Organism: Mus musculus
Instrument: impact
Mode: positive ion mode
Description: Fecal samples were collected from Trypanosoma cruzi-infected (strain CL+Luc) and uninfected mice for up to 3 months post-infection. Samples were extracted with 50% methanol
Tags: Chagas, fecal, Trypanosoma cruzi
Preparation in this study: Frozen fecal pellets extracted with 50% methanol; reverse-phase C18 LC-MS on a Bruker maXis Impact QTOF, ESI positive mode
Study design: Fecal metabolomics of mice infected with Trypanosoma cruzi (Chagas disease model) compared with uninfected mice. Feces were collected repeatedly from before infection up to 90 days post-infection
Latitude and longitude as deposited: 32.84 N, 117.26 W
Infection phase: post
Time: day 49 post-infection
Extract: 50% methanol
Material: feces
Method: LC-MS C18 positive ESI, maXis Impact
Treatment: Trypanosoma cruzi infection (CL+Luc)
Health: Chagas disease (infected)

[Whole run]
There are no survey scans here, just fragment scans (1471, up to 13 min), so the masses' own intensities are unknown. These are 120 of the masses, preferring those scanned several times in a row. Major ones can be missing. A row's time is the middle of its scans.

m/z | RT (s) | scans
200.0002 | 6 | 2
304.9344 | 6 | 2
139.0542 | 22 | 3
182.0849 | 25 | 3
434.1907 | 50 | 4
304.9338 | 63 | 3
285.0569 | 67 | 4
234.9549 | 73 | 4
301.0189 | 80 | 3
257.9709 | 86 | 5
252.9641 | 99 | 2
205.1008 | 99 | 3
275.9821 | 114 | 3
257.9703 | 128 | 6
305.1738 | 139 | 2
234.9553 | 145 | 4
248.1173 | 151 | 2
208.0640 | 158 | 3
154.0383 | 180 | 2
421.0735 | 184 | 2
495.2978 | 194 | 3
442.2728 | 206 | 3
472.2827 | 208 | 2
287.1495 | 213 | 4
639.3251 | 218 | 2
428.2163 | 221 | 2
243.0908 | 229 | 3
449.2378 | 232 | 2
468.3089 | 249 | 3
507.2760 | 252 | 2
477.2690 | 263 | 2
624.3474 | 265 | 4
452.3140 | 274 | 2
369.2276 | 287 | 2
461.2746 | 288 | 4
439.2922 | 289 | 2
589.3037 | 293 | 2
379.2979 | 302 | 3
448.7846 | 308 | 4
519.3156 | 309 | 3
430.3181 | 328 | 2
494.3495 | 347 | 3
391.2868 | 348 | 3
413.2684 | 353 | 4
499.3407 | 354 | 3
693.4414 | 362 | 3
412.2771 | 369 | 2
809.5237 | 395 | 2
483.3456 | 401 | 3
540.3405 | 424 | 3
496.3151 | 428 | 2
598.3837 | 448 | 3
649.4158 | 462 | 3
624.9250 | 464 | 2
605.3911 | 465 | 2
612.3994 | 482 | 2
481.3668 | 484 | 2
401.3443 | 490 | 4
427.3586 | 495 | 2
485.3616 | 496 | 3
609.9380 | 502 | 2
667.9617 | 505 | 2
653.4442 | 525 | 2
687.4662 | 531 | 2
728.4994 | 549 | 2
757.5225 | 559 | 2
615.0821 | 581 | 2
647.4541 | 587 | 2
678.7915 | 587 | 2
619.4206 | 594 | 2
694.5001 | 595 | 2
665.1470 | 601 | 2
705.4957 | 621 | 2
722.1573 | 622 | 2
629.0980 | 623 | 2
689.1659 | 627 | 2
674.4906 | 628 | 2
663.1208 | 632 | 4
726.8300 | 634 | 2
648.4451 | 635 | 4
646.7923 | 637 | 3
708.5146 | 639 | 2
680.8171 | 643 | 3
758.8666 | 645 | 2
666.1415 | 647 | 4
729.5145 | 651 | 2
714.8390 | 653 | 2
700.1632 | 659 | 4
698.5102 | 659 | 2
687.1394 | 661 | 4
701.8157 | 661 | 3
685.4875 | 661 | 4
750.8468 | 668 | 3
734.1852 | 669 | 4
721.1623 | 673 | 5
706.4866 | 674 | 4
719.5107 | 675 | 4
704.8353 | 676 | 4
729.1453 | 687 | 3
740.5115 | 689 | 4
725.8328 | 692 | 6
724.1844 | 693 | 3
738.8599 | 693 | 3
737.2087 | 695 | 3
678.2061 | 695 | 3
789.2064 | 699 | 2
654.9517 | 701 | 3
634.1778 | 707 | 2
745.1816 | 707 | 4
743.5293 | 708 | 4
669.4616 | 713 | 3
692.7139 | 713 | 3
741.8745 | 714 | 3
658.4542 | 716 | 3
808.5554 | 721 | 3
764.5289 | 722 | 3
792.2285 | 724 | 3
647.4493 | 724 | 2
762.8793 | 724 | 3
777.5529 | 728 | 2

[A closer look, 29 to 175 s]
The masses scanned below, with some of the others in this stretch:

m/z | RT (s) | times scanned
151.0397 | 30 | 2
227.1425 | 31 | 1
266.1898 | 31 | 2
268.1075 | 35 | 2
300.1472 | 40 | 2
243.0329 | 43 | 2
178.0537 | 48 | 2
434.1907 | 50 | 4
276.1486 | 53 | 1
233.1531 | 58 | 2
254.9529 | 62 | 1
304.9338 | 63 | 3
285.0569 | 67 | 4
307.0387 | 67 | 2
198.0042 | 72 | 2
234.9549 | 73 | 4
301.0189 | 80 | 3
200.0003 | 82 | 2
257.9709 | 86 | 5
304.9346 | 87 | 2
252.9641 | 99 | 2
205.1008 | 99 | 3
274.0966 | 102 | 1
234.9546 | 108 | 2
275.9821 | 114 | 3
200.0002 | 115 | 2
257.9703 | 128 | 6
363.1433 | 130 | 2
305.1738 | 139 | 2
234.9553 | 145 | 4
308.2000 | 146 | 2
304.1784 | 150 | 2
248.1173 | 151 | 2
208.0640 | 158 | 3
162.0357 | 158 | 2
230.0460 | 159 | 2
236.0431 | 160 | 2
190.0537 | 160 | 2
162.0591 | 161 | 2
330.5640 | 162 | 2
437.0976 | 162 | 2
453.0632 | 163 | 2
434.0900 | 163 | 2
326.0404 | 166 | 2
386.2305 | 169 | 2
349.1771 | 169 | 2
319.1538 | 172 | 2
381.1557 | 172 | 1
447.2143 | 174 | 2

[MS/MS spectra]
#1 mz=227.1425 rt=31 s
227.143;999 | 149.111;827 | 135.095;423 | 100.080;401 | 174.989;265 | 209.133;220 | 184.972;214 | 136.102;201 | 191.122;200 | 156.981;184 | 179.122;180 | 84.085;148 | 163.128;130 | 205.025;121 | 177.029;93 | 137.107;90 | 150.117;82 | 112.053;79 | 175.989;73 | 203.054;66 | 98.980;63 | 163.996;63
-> Losses from the precursor: H2O to 209.133, 2 H2O to 191.122, CH2O2 + H2O to 163.128. No confident formula. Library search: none.

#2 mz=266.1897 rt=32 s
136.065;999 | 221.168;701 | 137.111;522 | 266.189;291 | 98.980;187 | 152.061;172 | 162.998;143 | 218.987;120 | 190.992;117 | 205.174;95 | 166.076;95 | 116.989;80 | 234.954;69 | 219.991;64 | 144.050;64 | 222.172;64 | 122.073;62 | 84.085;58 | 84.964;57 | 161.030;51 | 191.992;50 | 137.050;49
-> Losses from the precursor: CH3NO to 221.168. Ranked ion formulas (unconfirmed): C12H29NO3P+ 0.33. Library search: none.

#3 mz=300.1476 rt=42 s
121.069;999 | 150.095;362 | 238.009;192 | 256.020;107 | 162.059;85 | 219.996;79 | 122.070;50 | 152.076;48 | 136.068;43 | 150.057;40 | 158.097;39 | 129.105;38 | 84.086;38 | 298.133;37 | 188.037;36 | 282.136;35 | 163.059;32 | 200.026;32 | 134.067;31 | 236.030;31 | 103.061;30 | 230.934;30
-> Tentative composition C14H22NO6+. A better scan would help confirm this. Much of the strong signal is not assigned to this ion.

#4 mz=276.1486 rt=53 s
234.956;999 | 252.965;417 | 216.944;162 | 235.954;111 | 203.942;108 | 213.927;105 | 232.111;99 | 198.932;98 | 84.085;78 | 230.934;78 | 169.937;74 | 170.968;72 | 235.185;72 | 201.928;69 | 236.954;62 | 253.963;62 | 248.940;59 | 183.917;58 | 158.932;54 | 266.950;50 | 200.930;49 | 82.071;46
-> Likely inorganic or metal-containing ion. Confidence 0.80.

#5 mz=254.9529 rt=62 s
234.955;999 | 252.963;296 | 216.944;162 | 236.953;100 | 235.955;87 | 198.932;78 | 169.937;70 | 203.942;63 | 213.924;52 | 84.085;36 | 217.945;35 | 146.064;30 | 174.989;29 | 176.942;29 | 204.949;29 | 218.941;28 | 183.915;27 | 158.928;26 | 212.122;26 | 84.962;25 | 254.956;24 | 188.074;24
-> Likely inorganic or metal-containing ion. Confidence 0.80.

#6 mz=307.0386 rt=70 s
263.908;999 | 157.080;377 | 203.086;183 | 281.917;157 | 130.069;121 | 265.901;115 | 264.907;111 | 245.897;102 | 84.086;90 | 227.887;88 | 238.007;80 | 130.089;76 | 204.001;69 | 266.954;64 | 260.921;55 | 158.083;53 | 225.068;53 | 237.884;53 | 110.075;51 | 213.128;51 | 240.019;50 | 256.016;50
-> Ion formula C11H12N2NaO5S+; adduct and structure open. Another ion of the same compound would help confirm this. Much of the strong signal is not assigned to this ion.

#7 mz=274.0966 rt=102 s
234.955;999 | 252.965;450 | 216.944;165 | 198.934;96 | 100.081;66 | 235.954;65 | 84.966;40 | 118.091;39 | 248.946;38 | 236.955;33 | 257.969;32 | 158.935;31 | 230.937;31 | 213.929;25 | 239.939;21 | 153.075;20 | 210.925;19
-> Likely inorganic or metal-containing ion. Confidence 0.80.

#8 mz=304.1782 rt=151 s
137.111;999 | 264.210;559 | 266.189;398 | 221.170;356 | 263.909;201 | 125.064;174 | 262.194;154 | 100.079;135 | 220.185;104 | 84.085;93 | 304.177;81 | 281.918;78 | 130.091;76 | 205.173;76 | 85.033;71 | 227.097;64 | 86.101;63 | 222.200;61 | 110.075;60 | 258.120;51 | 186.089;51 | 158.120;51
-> Tentative composition C14H26NO6+. A better scan would help confirm this. Much of the strong signal is not assigned to this ion.

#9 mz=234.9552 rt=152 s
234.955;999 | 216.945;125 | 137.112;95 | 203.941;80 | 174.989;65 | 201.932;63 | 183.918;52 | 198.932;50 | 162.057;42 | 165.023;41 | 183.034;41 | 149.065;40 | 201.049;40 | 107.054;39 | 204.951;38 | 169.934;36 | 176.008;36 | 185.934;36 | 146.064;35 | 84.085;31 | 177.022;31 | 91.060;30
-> Likely inorganic or metal-containing ion. A better scan would help confirm this. Confidence 0.73.

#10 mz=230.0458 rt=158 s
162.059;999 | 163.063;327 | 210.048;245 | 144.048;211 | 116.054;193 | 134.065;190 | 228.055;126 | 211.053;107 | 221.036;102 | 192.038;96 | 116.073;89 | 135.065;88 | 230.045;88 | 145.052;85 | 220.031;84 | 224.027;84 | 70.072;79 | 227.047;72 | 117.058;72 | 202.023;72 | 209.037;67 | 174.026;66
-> C7H13NNaO4S+; most likely C7H13NO4S as [M+Na]+. No structure assigned. Confidence 0.78. Likely class: Carboxylic acids and derivatives. Another ion of the same compound would help confirm this.
Annotated peaks:
- 230.045 precursor
- 162.059 C6H12NO2S+
- 144.048 C6H10NOS+
- 134.065 C5H12NOS+
- 116.054 C5H10NS+

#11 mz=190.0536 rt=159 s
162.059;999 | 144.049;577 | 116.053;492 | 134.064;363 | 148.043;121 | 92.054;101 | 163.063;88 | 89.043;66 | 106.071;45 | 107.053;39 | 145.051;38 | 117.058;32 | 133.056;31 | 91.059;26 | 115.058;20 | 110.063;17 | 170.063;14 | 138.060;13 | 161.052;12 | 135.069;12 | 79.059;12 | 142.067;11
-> Comes out with scan 10, and the two masses fit one molecule, C7H13NO4S, as [M+Na]+ there and [M+H-H2O]+ here. From this scan alone: Likely metal adduct ion. Confidence 0.68.

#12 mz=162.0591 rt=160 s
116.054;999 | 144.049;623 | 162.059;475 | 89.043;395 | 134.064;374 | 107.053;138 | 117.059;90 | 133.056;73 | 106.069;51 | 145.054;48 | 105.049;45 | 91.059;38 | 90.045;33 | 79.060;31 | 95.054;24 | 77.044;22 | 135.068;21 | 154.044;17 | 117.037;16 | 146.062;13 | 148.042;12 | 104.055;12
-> Tentative composition C6H12NO2S+. A better scan would help confirm this. Confidence 0.89.
Annotated peaks:
- 162.059 precursor
- 144.049 C6H10NOS+
- 134.064 C5H12NOS+
- 116.054 C5H10NS+
- 107.053 C4H11OS+
- 106.069 C4H12NS+
- 89.043 C4H9S+

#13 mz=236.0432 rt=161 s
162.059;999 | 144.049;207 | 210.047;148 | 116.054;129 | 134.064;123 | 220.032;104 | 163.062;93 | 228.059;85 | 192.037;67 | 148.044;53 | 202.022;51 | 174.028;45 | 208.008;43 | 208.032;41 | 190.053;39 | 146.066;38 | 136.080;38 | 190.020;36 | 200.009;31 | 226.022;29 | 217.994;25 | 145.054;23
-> Ranked ion formulas (unconfirmed): C8H14NO3S2+ 0.15. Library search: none.

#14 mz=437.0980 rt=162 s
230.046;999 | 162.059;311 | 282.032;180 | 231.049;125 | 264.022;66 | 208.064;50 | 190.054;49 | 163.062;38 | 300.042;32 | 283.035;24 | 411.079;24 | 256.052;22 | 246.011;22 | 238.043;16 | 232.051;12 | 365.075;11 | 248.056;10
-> Tentative composition C20H18N2NaO8+. Confidence 0.87.
Annotated peaks:
- 230.046 C12H8NO4+

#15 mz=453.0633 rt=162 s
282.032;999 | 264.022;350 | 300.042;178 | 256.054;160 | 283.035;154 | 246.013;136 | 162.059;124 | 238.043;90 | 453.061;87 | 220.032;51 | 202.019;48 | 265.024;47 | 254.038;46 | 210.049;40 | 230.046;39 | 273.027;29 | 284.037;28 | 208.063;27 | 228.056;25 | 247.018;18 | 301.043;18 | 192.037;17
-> Ranked ion formulas (unconfirmed): C18H17N2O10S+ 0.13. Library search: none.

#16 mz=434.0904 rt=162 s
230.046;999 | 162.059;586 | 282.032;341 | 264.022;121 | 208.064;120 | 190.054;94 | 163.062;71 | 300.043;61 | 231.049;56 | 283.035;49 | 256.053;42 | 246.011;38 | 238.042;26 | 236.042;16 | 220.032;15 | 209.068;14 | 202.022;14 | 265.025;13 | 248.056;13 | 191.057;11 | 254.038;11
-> Ranked ion formulas (unconfirmed): C15H20N3O10S+ 0.11. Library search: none.

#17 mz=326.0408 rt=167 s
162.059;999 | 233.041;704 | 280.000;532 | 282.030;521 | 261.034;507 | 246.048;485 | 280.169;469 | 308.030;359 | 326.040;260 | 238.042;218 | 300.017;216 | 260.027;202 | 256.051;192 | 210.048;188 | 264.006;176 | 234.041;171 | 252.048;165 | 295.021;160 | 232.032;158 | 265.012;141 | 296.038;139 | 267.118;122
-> Ion formula C11H12N5O3S2+; adduct and structure open.

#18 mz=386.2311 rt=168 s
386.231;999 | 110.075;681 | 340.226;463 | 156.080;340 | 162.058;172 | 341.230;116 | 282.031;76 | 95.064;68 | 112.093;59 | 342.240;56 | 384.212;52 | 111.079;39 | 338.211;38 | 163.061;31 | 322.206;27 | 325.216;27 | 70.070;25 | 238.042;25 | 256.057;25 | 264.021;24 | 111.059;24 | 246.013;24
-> Tentative composition C18H32N3O6+. A better scan would help confirm this.

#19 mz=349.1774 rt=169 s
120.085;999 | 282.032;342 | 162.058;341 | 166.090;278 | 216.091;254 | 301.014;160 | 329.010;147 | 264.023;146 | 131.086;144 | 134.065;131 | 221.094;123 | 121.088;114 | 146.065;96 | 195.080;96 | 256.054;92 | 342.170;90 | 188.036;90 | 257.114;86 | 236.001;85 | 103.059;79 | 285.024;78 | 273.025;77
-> Tentative composition C18H25N2O5+. A better scan would help confirm this. Much of the strong signal is not assigned to this ion.

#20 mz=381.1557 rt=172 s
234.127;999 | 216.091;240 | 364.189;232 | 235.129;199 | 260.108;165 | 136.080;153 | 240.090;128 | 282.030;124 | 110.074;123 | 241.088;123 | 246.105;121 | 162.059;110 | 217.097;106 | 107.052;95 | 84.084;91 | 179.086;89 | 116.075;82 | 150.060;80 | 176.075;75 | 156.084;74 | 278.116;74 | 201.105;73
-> No confident formula. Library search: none.

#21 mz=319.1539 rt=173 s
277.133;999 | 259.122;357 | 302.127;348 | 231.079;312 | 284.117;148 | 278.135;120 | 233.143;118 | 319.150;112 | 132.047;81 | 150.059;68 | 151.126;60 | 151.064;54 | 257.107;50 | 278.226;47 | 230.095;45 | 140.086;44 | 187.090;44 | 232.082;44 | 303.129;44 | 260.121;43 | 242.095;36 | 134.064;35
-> Tentative composition C14H19N6O3+. A better scan would help confirm this. Confidence 0.67.
Annotated peaks:
- 319.150 precursor
- 302.127 C14H16N5O3+
- 284.117 C14H14N5O2+
- 277.133 C13H17N4O3+
- 259.122 C13H15N4O2+
- 257.107 C13H13N4O2+
- 233.143 C12H17N4O+
- 231.079 C12H11N2O3+
- 230.095 C12H12N3O2+

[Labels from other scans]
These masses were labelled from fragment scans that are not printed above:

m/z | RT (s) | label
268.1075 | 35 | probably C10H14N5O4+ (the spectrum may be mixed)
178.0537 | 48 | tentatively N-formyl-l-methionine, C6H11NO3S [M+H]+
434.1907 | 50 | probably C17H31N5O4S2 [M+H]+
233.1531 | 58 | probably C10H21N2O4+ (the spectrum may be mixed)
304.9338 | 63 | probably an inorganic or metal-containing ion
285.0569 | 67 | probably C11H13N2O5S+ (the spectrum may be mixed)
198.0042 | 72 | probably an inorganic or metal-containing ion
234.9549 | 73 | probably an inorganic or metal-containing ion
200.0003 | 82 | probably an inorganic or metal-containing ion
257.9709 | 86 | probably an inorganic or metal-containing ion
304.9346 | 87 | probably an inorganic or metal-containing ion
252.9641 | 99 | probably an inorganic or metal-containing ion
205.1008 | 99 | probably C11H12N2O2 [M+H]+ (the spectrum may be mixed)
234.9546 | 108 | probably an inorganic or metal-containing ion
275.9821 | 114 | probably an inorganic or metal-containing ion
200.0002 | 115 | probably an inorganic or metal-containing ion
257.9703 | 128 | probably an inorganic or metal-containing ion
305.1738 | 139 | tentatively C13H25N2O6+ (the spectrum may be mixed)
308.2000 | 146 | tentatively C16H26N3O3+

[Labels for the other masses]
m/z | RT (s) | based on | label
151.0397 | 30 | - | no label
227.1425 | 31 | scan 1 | no label
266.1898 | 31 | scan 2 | no label
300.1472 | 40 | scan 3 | tentatively C14H22NO6+ (the spectrum may be mixed)
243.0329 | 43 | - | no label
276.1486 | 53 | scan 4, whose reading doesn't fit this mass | no label
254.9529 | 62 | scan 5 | probably an inorganic or metal-containing ion
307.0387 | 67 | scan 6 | probably C11H12N2NaO5S+ (the spectrum may be mixed)
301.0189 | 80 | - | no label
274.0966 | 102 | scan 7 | probably an inorganic or metal-containing ion
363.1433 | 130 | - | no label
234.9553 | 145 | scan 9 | probably an inorganic or metal-containing ion
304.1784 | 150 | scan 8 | tentatively C14H26NO6+ (the spectrum may be mixed)
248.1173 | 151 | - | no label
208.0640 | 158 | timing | probably [M+H]+ of the molecule that gives 230.0460 (C7H13NO4S)
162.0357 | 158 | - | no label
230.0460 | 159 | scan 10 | probably C7H13NO4S [M+Na]+
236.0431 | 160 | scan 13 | no label
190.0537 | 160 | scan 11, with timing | probably [M+H-H2O]+ of the molecule that gives 230.0460 (C7H13NO4S)
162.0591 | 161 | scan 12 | tentatively C6H12NO2S+
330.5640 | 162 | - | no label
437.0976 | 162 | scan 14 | tentatively C20H18N2NaO8+
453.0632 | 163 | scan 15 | no label
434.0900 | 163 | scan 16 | no label
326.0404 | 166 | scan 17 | probably C11H12N5O3S2+
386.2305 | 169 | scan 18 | tentatively C18H32N3O6+
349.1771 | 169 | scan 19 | tentatively C18H25N2O5+ (the spectrum may be mixed)
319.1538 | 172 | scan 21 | tentatively C14H19N6O3+
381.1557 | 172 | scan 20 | no label
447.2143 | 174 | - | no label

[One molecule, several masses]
- At 159 s, 3 masses probably come from one molecule, C7H13NO4S: 230.0460 [M+Na]+, 208.0640 [M+H]+ and 190.0537 [M+H-H2O]+.